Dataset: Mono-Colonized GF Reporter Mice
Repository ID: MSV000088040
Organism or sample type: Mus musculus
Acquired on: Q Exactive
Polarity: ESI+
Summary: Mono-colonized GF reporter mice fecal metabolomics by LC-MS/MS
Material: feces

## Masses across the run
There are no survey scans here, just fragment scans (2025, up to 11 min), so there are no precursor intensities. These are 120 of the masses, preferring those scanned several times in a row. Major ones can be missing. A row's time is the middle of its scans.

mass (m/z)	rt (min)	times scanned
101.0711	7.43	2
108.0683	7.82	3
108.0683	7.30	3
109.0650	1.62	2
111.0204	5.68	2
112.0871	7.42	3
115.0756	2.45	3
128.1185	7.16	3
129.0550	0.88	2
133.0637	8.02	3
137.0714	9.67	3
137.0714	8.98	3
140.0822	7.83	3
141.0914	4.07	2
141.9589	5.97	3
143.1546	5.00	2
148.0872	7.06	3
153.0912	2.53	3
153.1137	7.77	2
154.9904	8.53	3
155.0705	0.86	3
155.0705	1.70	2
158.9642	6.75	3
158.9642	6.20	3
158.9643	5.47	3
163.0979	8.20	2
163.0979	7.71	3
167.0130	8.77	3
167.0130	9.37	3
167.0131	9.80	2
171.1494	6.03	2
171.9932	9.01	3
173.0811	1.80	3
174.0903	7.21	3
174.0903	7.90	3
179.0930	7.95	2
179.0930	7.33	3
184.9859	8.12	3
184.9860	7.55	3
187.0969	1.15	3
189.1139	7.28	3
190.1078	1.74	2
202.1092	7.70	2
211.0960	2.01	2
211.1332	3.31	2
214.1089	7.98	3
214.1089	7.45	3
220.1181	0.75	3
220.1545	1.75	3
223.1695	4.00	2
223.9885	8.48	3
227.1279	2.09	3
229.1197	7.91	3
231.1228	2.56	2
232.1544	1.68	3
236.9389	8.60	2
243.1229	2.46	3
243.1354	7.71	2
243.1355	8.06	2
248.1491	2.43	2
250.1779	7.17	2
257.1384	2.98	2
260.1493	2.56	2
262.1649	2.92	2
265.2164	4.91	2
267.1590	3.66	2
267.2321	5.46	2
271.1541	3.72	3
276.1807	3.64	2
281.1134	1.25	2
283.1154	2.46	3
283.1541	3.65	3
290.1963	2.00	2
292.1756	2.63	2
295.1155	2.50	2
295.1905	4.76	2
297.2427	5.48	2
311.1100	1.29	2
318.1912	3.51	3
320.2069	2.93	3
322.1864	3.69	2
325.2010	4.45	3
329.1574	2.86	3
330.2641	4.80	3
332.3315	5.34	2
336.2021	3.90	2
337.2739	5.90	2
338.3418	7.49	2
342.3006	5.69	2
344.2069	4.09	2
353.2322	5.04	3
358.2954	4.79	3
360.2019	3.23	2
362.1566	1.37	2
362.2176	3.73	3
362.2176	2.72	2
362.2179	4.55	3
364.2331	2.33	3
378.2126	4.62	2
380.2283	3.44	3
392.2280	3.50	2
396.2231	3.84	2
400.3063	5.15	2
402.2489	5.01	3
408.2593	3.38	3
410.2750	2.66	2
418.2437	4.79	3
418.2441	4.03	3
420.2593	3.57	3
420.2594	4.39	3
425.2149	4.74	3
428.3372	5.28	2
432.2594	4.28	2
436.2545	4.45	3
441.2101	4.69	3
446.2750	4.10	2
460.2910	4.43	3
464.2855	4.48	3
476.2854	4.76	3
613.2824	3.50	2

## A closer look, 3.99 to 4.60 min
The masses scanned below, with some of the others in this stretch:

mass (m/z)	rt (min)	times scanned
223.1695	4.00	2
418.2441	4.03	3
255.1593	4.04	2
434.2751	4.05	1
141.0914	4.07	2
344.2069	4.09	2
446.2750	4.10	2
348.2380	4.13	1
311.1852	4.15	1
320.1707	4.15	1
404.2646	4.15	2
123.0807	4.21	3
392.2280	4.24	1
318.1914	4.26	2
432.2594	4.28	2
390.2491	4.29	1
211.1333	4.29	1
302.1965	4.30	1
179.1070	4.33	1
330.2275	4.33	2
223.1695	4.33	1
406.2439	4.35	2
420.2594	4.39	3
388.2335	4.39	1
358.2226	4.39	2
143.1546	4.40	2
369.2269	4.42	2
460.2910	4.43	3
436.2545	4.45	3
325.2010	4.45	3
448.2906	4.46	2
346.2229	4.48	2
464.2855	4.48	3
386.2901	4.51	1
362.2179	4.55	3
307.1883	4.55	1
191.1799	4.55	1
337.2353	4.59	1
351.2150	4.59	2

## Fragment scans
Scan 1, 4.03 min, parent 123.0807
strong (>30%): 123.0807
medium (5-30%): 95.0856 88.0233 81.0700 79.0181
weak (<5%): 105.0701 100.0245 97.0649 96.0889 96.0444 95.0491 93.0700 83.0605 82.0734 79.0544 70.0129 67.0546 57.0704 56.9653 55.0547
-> Likely formula C8H10O ([M+H]+, ion C8H11O+).
Peaks:
m/z 55.0547 C4H7+
m/z 57.0704 C4H9+
m/z 67.0546 C5H7+
m/z 79.0181 C5H3O+
m/z 79.0544 C6H7+
m/z 81.0700 C6H9+
m/z 93.0700 C7H9+
m/z 95.0491 C6H7O+
m/z 95.0856 C7H11+
m/z 97.0649 C6H9O+
m/z 105.0701 C8H9+

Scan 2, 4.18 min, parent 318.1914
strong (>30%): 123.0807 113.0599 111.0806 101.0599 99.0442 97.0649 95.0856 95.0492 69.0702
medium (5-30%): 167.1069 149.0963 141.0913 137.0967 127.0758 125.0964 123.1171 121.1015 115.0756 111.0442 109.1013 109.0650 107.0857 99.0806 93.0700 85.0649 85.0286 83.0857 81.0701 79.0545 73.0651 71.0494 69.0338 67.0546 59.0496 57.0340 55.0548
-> Composition C15H28NO6+; not identified further.
Peaks:
m/z 55.0548 C4H7+
m/z 57.0340 C3H5O+
m/z 59.0496 C3H7O+
m/z 67.0546 C5H7+
m/z 69.0338 C4H5O+
m/z 69.0702 C5H9+
m/z 71.0494 C4H7O+
m/z 73.0651 C4H9O+
m/z 79.0545 C6H7+
m/z 81.0701 C6H9+
m/z 83.0857 C6H11+
m/z 85.0286 C4H5O2+
m/z 85.0649 C5H9O+
m/z 93.0700 C7H9+
m/z 95.0492 C6H7O+
m/z 95.0856 C7H11+
m/z 97.0649 C6H9O+
m/z 99.0442 C5H7O2+
m/z 99.0806 C6H11O+
m/z 101.0599 C5H9O2+
m/z 107.0857 C8H11+
m/z 109.0650 C7H9O+
m/z 109.1013 C8H13+
m/z 111.0442 C6H7O2+
m/z 111.0806 C7H11O+
m/z 113.0599 C6H9O2+
m/z 115.0756 C6H11O2+
m/z 123.1171 C9H15+
m/z 125.0964 C8H13O+
m/z 127.0758 C7H11O2+
m/z 141.0913 C8H13O2+
m/z 149.0963 C10H13O+
m/z 167.1069 C10H15O2+

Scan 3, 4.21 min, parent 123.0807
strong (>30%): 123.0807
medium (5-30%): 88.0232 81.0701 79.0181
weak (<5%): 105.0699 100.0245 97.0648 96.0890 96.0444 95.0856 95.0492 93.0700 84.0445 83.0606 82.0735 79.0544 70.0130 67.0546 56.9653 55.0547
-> Likely formula C8H10O ([M+H]+, ion C8H11O+).
Peaks:
m/z 55.0547 C4H7+
m/z 67.0546 C5H7+
m/z 79.0181 C5H3O+
m/z 79.0544 C6H7+
m/z 81.0701 C6H9+
m/z 93.0700 C7H9+
m/z 95.0492 C6H7O+
m/z 95.0856 C7H11+
m/z 97.0648 C6H9O+
m/z 105.0699 C8H9+

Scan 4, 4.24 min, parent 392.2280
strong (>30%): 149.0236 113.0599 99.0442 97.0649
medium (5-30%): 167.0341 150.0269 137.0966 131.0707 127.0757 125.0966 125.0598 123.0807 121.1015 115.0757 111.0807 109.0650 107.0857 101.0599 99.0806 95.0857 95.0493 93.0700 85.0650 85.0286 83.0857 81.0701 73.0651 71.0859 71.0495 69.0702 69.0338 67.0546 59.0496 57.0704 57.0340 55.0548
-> Likely formula C18H30O8 ([M+NH4]+, ion C18H34NO8+).
Peaks:
m/z 55.0548 C4H7+
m/z 57.0340 C3H5O+
m/z 57.0704 C4H9+
m/z 59.0496 C3H7O+
m/z 67.0546 C5H7+
m/z 69.0338 C4H5O+
m/z 69.0702 C5H9+
m/z 71.0495 C4H7O+
m/z 71.0859 C5H11+
m/z 73.0651 C4H9O+
m/z 81.0701 C6H9+
m/z 83.0857 C6H11+
m/z 85.0286 C4H5O2+
m/z 85.0650 C5H9O+
m/z 93.0700 C7H9+
m/z 95.0493 C6H7O+
m/z 95.0857 C7H11+
m/z 97.0649 C6H9O+
m/z 99.0442 C5H7O2+
m/z 99.0806 C6H11O+
m/z 101.0599 C5H9O2+
m/z 107.0857 C8H11+
m/z 109.0650 C7H9O+
m/z 111.0807 C7H11O+
m/z 113.0599 C6H9O2+
m/z 115.0757 C6H11O2+
m/z 125.0598 C7H9O2+
m/z 125.0966 C8H13O+
m/z 127.0757 C7H11O2+
m/z 131.0707 C6H11O3+
m/z 149.0236 C8H5O3+
m/z 167.0341 C8H7O4+

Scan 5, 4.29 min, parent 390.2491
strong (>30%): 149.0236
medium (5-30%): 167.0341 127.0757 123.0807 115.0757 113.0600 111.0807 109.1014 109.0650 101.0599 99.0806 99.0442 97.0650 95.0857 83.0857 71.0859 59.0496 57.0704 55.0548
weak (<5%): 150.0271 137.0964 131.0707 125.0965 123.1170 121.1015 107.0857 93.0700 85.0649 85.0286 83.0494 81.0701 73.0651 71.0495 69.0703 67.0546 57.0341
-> Composition C19H36NO7+; not identified further. Another ion of the same compound would help confirm this.
Peaks:
m/z 55.0548 C4H7+
m/z 57.0704 C4H9+
m/z 59.0496 C3H7O+
m/z 71.0495 C4H7O+
m/z 71.0859 C5H11+
m/z 81.0701 C6H9+
m/z 83.0857 C6H11+
m/z 95.0857 C7H11+
m/z 97.0650 C6H9O+
m/z 99.0442 C5H7O2+
m/z 99.0806 C6H11O+
m/z 101.0599 C5H9O2+
m/z 107.0857 C8H11+
m/z 109.0650 C7H9O+
m/z 109.1014 C8H13+
m/z 111.0807 C7H11O+
m/z 113.0600 C6H9O2+
m/z 115.0757 C6H11O2+
m/z 127.0757 C7H11O2+
m/z 149.0236 C8H5O3+
m/z 167.0341 C8H7O4+

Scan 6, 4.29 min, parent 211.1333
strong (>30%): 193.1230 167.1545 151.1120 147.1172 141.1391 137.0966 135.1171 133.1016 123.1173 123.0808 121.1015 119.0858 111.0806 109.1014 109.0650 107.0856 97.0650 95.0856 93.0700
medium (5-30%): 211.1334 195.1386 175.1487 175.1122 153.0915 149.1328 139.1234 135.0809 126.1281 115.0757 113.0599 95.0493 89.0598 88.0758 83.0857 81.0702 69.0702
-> Composition C12H19O3+; not identified further.
Peaks:
m/z 69.0702 C5H9+
m/z 81.0702 C6H9+
m/z 83.0857 C6H11+
m/z 93.0700 C7H9+
m/z 95.0493 C6H7O+
m/z 95.0856 C7H11+
m/z 97.0650 C6H9O+
m/z 107.0856 C8H11+
m/z 109.0650 C7H9O+
m/z 109.1014 C8H13+
m/z 111.0806 C7H11O+
m/z 113.0599 C6H9O2+
m/z 115.0757 C6H11O2+
m/z 119.0858 C9H11+
m/z 123.1173 C9H15+
m/z 133.1016 C10H13+
m/z 135.0809 C9H11O+
m/z 135.1171 C10H15+
m/z 147.1172 C11H15+
m/z 149.1328 C11H17+
m/z 151.1120 C10H15O+
m/z 153.0915 C9H13O2+
m/z 175.1122 C12H15O+
m/z 193.1230 C12H17O2+
m/z 211.1334 precursor

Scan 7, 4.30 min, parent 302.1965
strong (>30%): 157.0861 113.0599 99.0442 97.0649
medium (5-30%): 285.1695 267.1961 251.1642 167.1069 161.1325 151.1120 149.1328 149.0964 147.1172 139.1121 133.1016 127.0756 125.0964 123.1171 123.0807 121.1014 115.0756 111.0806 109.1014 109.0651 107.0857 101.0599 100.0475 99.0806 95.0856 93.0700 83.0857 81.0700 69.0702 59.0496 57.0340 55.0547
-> Composition C15H28NO5+; not identified further.
Peaks:
m/z 55.0547 C4H7+
m/z 57.0340 C3H5O+
m/z 59.0496 C3H7O+
m/z 69.0702 C5H9+
m/z 81.0700 C6H9+
m/z 83.0857 C6H11+
m/z 93.0700 C7H9+
m/z 95.0856 C7H11+
m/z 97.0649 C6H9O+
m/z 99.0442 C5H7O2+
m/z 99.0806 C6H11O+
m/z 101.0599 C5H9O2+
m/z 107.0857 C8H11+
m/z 109.0651 C7H9O+
m/z 109.1014 C8H13+
m/z 111.0806 C7H11O+
m/z 113.0599 C6H9O2+
m/z 115.0756 C6H11O2+
m/z 123.1171 C9H15+
m/z 125.0964 C8H13O+
m/z 127.0756 C7H11O2+
m/z 133.1016 C10H13+
m/z 139.1121 C9H15O+
m/z 147.1172 C11H15+
m/z 149.0964 C10H13O+
m/z 149.1328 C11H17+
m/z 151.1120 C10H15O+
m/z 157.0861 C8H13O3+
m/z 161.1325 C12H17+
m/z 167.1069 C10H15O2+
m/z 285.1695 C15H25O5+

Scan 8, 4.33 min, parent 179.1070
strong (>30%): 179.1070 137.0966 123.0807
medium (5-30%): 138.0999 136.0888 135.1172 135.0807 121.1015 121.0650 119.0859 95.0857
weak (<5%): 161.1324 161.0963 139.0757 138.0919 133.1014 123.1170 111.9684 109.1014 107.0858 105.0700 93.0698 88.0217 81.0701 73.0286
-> Composition C11H15O2+; not identified further.
Peaks:
m/z 73.0286 C3H5O2+
m/z 95.0857 C7H11+
m/z 109.1014 C8H13+
m/z 119.0859 C9H11+
m/z 121.0650 C8H9O+
m/z 133.1014 C10H13+
m/z 135.0807 C9H11O+
m/z 135.1172 C10H15+
m/z 136.0888 C9H12O+•
m/z 139.0757 C8H11O2+
m/z 161.0963 C11H13O+
m/z 179.1070 precursor

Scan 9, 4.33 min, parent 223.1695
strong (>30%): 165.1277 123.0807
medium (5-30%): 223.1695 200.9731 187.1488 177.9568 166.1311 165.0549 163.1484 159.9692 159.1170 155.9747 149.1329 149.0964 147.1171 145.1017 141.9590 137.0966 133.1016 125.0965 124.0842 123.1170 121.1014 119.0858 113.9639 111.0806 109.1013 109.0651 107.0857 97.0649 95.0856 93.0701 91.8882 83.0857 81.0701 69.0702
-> Composition C14H23O2+; not identified further.
Peaks:
m/z 69.0702 C5H9+
m/z 81.0701 C6H9+
m/z 83.0857 C6H11+
m/z 93.0701 C7H9+
m/z 95.0856 C7H11+
m/z 97.0649 C6H9O+
m/z 107.0857 C8H11+
m/z 109.0651 C7H9O+
m/z 109.1013 C8H13+
m/z 111.0806 C7H11O+
m/z 119.0858 C9H11+
m/z 123.1170 C9H15+
m/z 125.0965 C8H13O+
m/z 133.1016 C10H13+
m/z 145.1017 C11H13+
m/z 147.1171 C11H15+
m/z 149.0964 C10H13O+
m/z 149.1329 C11H17+
m/z 159.1170 C12H15+
m/z 163.1484 C12H19+
m/z 165.1277 C11H17O+
m/z 187.1488 C14H19+
m/z 223.1695 precursor

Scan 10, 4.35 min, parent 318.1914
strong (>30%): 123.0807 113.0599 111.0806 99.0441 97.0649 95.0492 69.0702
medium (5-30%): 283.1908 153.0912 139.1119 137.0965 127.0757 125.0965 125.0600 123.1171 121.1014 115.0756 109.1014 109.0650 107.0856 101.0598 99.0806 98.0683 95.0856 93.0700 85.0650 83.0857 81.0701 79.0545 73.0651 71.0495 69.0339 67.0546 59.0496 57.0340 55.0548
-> Composition C15H28NO6+; not identified further.
Peaks:
m/z 55.0548 C4H7+
m/z 57.0340 C3H5O+
m/z 59.0496 C3H7O+
m/z 67.0546 C5H7+
m/z 69.0339 C4H5O+
m/z 69.0702 C5H9+
m/z 71.0495 C4H7O+
m/z 73.0651 C4H9O+
m/z 79.0545 C6H7+
m/z 81.0701 C6H9+
m/z 83.0857 C6H11+
m/z 85.0650 C5H9O+
m/z 93.0700 C7H9+
m/z 95.0492 C6H7O+
m/z 95.0856 C7H11+
m/z 97.0649 C6H9O+
m/z 99.0441 C5H7O2+
m/z 99.0806 C6H11O+
m/z 101.0598 C5H9O2+
m/z 107.0856 C8H11+
m/z 109.0650 C7H9O+
m/z 109.1014 C8H13+
m/z 111.0806 C7H11O+
m/z 113.0599 C6H9O2+
m/z 115.0756 C6H11O2+
m/z 123.1171 C9H15+
m/z 125.0600 C7H9O2+
m/z 125.0965 C8H13O+
m/z 127.0757 C7H11O2+
m/z 139.1119 C9H15O+
m/z 153.0912 C9H13O2+

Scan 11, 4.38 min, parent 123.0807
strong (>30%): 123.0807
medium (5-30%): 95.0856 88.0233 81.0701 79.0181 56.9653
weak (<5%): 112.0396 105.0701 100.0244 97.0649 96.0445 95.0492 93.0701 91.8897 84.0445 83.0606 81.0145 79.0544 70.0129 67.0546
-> Likely formula C8H10O ([M+H]+, ion C8H11O+).
Peaks:
m/z 67.0546 C5H7+
m/z 79.0181 C5H3O+
m/z 79.0544 C6H7+
m/z 81.0701 C6H9+
m/z 93.0701 C7H9+
m/z 95.0492 C6H7O+
m/z 95.0856 C7H11+
m/z 105.0701 C8H9+

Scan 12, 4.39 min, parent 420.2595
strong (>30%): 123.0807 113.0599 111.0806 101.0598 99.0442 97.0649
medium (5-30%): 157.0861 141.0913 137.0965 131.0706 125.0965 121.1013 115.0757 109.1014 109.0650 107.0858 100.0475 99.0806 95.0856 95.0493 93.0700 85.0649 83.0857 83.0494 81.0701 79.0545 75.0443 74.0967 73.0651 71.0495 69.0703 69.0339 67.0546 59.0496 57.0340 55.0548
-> Likely formula C20H34O8 ([M+NH4]+, ion C20H38NO8+).
Peaks:
m/z 55.0548 C4H7+
m/z 57.0340 C3H5O+
m/z 59.0496 C3H7O+
m/z 67.0546 C5H7+
m/z 69.0339 C4H5O+
m/z 69.0703 C5H9+
m/z 71.0495 C4H7O+
m/z 73.0651 C4H9O+
m/z 75.0443 C3H7O2+
m/z 79.0545 C6H7+
m/z 81.0701 C6H9+
m/z 83.0494 C5H7O+
m/z 83.0857 C6H11+
m/z 85.0649 C5H9O+
m/z 93.0700 C7H9+
m/z 95.0493 C6H7O+
m/z 95.0856 C7H11+
m/z 97.0649 C6H9O+
m/z 99.0442 C5H7O2+
m/z 99.0806 C6H11O+
m/z 101.0598 C5H9O2+
m/z 107.0858 C8H11+
m/z 109.0650 C7H9O+
m/z 109.1014 C8H13+
m/z 111.0806 C7H11O+
m/z 113.0599 C6H9O2+
m/z 115.0757 C6H11O2+
m/z 125.0965 C8H13O+
m/z 131.0706 C6H11O3+
m/z 141.0913 C8H13O2+
m/z 157.0861 C8H13O3+

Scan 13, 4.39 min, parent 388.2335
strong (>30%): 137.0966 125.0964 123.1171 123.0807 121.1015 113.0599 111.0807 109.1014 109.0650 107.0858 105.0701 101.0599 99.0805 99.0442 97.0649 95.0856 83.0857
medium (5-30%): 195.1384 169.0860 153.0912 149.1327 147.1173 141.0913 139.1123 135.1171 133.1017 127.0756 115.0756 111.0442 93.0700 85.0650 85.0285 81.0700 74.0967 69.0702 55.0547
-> Ion formula probably C19H34NO7+.
Peaks:
m/z 55.0547 C4H7+
m/z 69.0702 C5H9+
m/z 81.0700 C6H9+
m/z 83.0857 C6H11+
m/z 85.0285 C4H5O2+
m/z 85.0650 C5H9O+
m/z 93.0700 C7H9+
m/z 95.0856 C7H11+
m/z 97.0649 C6H9O+
m/z 99.0442 C5H7O2+
m/z 99.0805 C6H11O+
m/z 101.0599 C5H9O2+
m/z 105.0701 C8H9+
m/z 107.0858 C8H11+
m/z 109.0650 C7H9O+
m/z 109.1014 C8H13+
m/z 111.0442 C6H7O2+
m/z 111.0807 C7H11O+
m/z 113.0599 C6H9O2+
m/z 115.0756 C6H11O2+
m/z 123.1171 C9H15+
m/z 125.0964 C8H13O+
m/z 127.0756 C7H11O2+
m/z 133.1017 C10H13+
m/z 135.1171 C10H15+
m/z 139.1123 C9H15O+
m/z 141.0913 C8H13O2+
m/z 147.1173 C11H15+
m/z 149.1327 C11H17+
m/z 153.0912 C9H13O2+
m/z 169.0860 C9H13O3+
m/z 195.1384 C12H19O2+

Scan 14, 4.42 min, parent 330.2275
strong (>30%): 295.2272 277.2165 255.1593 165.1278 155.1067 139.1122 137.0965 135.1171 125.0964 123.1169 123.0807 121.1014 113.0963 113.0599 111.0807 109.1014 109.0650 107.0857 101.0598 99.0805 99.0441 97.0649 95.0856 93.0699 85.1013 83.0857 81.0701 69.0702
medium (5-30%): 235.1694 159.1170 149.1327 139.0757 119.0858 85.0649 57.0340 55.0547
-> Likely formula C17H28O5 ([M+NH4]+, ion C17H32NO5+).
Peaks:
m/z 55.0547 C4H7+
m/z 57.0340 C3H5O+
m/z 69.0702 C5H9+
m/z 81.0701 C6H9+
m/z 83.0857 C6H11+
m/z 85.0649 C5H9O+
m/z 85.1013 C6H13+
m/z 93.0699 C7H9+
m/z 95.0856 C7H11+
m/z 97.0649 C6H9O+
m/z 99.0441 C5H7O2+
m/z 99.0805 C6H11O+
m/z 101.0598 C5H9O2+
m/z 107.0857 C8H11+
m/z 109.0650 C7H9O+
m/z 109.1014 C8H13+
m/z 111.0807 C7H11O+
m/z 113.0599 C6H9O2+
m/z 113.0963 C7H13O+
m/z 119.0858 C9H11+
m/z 123.1169 C9H15+
m/z 125.0964 C8H13O+
m/z 135.1171 C10H15+
m/z 139.0757 C8H11O2+
m/z 139.1122 C9H15O+
m/z 149.1327 C11H17+
m/z 155.1067 C9H15O2+
m/z 159.1170 C12H15+
m/z 165.1278 C11H17O+
m/z 235.1694 C15H23O2+
m/z 255.1593 C14H23O4+

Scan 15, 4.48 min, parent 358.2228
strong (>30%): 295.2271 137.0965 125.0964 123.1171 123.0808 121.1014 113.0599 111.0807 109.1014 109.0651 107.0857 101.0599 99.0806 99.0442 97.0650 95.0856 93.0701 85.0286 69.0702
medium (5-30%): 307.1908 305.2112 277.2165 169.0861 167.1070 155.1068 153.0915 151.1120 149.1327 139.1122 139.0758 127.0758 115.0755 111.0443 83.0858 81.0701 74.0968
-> Ion formula probably C18H32NO6+.
Peaks:
m/z 69.0702 C5H9+
m/z 81.0701 C6H9+
m/z 83.0858 C6H11+
m/z 85.0286 C4H5O2+
m/z 93.0701 C7H9+
m/z 95.0856 C7H11+
m/z 97.0650 C6H9O+
m/z 99.0442 C5H7O2+
m/z 99.0806 C6H11O+
m/z 101.0599 C5H9O2+
m/z 107.0857 C8H11+
m/z 109.0651 C7H9O+
m/z 109.1014 C8H13+
m/z 111.0443 C6H7O2+
m/z 111.0807 C7H11O+
m/z 113.0599 C6H9O2+
m/z 115.0755 C6H11O2+
m/z 123.1171 C9H15+
m/z 125.0964 C8H13O+
m/z 127.0758 C7H11O2+
m/z 139.0758 C8H11O2+
m/z 139.1122 C9H15O+
m/z 149.1327 C11H17+
m/z 151.1120 C10H15O+
m/z 153.0915 C9H13O2+
m/z 155.1068 C9H15O2+
m/z 167.1070 C10H15O2+
m/z 169.0861 C9H13O3+

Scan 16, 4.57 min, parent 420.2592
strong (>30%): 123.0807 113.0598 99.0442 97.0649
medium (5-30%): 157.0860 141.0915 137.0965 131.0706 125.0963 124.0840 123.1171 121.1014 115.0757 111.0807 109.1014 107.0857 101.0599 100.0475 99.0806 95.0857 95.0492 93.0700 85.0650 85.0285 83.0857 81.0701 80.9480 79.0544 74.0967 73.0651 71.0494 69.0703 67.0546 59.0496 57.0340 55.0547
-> Likely formula C20H34O8 ([M+NH4]+, ion C20H38NO8+).
Peaks:
m/z 55.0547 C4H7+
m/z 57.0340 C3H5O+
m/z 59.0496 C3H7O+
m/z 67.0546 C5H7+
m/z 69.0703 C5H9+
m/z 71.0494 C4H7O+
m/z 73.0651 C4H9O+
m/z 79.0544 C6H7+
m/z 81.0701 C6H9+
m/z 83.0857 C6H11+
m/z 85.0285 C4H5O2+
m/z 85.0650 C5H9O+
m/z 93.0700 C7H9+
m/z 95.0492 C6H7O+
m/z 95.0857 C7H11+
m/z 97.0649 C6H9O+
m/z 99.0442 C5H7O2+
m/z 99.0806 C6H11O+
m/z 101.0599 C5H9O2+
m/z 107.0857 C8H11+
m/z 109.1014 C8H13+
m/z 111.0807 C7H11O+
m/z 113.0598 C6H9O2+
m/z 115.0757 C6H11O2+
m/z 123.1171 C9H15+
m/z 125.0963 C8H13O+
m/z 131.0706 C6H11O3+
m/z 141.0915 C8H13O2+
m/z 157.0860 C8H13O3+

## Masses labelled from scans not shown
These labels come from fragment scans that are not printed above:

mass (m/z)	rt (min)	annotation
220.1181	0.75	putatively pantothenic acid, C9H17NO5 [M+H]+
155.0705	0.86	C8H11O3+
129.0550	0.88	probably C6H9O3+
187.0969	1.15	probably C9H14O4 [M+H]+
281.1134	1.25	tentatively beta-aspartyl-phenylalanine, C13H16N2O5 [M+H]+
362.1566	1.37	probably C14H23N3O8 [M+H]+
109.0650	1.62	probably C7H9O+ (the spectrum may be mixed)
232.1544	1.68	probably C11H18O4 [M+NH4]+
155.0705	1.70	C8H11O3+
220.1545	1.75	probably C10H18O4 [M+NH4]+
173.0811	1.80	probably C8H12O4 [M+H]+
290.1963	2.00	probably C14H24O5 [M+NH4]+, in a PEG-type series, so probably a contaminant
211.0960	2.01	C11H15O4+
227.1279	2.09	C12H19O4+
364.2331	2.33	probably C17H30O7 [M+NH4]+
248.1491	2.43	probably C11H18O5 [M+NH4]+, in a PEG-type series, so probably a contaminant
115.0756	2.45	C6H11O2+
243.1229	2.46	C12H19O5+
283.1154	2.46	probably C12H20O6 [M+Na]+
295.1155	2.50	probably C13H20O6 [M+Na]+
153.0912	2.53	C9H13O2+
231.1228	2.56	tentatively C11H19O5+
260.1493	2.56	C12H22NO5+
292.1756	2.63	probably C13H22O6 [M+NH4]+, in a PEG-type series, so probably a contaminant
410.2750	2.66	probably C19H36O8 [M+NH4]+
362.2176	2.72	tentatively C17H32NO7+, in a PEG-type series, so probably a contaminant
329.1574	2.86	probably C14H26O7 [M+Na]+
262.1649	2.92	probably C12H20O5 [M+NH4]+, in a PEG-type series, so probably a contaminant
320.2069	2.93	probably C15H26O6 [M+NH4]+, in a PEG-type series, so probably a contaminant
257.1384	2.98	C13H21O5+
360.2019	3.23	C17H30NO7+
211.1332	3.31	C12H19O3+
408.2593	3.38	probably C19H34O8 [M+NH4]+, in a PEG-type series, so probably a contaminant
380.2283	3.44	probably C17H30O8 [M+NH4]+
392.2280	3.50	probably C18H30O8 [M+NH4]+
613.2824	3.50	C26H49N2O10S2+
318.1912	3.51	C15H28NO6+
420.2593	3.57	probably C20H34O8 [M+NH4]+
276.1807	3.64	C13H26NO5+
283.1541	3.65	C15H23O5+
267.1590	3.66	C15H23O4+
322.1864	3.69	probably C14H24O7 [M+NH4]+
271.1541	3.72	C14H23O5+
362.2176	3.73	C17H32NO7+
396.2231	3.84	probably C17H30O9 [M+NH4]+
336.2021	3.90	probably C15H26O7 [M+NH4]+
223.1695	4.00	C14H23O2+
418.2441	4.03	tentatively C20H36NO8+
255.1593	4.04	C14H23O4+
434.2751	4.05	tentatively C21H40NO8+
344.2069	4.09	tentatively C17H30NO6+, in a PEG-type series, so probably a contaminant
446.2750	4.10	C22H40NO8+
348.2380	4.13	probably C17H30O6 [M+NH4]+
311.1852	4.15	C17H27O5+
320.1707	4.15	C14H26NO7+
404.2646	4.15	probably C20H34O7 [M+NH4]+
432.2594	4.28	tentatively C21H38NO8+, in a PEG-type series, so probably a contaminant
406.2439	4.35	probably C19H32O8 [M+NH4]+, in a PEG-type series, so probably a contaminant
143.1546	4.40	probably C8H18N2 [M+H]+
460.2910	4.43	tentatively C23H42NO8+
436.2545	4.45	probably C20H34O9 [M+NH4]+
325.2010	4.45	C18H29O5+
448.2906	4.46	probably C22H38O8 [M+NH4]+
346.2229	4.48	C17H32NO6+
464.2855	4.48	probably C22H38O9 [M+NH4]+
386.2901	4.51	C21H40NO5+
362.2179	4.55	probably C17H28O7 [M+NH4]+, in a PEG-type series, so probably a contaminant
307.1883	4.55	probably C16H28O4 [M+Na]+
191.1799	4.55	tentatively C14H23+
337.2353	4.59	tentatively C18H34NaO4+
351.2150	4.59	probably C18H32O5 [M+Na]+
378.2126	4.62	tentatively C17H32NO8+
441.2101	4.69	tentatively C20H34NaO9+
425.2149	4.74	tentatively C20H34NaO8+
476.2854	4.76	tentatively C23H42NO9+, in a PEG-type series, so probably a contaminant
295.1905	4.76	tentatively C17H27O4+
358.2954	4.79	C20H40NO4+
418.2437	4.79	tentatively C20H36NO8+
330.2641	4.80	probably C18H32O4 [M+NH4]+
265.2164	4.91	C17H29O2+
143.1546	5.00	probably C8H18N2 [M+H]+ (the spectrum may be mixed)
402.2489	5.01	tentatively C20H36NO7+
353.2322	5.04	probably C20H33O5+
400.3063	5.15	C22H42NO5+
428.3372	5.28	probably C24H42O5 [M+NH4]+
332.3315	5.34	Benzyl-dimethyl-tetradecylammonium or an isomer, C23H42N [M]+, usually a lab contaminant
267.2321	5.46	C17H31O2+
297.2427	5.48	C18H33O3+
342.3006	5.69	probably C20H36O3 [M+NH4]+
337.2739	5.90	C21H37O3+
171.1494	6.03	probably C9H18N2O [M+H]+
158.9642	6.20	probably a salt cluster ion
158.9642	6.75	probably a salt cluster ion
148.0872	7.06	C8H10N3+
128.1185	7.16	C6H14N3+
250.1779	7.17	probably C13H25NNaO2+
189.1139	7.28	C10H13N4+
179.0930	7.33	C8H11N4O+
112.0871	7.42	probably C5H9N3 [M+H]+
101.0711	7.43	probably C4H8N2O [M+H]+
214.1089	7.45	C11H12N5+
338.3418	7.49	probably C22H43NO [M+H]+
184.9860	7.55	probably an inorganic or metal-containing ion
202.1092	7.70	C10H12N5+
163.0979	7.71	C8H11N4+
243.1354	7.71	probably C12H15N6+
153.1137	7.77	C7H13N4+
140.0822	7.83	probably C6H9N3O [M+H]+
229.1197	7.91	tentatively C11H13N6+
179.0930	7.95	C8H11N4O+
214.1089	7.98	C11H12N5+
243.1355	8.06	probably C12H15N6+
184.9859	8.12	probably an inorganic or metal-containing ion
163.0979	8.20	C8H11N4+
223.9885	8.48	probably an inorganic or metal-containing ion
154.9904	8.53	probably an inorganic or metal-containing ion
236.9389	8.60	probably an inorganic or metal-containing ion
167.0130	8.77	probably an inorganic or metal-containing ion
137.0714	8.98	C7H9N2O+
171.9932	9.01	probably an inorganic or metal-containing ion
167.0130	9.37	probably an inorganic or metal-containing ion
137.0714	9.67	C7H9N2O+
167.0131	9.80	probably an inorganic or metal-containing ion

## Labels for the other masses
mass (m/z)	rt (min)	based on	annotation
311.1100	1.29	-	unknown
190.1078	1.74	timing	probably [M+NH4]+ of the molecule that gives 173.0811 (C8H12O4)
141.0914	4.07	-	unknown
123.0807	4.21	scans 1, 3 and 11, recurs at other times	probably C8H10O [M+H]+ (perhaps background, or a peak's tail)
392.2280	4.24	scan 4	probably C18H30O8 [M+NH4]+
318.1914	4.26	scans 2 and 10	C15H28NO6+, in a PEG-type series, so probably a contaminant
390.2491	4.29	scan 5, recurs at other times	probably C19H36NO7+ (perhaps background, or a peak's tail)
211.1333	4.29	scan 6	C12H19O3+
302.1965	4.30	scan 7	C15H28NO5+
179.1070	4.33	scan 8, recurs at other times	C11H15O2+ (perhaps background, or a peak's tail)
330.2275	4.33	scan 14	probably C17H28O5 [M+NH4]+
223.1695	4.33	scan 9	C14H23O2+
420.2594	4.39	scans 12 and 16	probably C20H34O8 [M+NH4]+
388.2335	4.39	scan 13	tentatively C19H34NO7+, in a PEG-type series, so probably a contaminant
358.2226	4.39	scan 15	tentatively C18H32NO6+
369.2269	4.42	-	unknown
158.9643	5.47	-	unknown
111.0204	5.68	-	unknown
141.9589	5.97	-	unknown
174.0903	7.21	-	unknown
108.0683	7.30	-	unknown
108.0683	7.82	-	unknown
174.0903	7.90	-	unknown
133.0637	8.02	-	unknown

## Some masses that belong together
- At 1.80 min, 2 masses probably come from one molecule, C8H12O4: 173.0811 [M+H]+ and 190.1078 [M+NH4]+.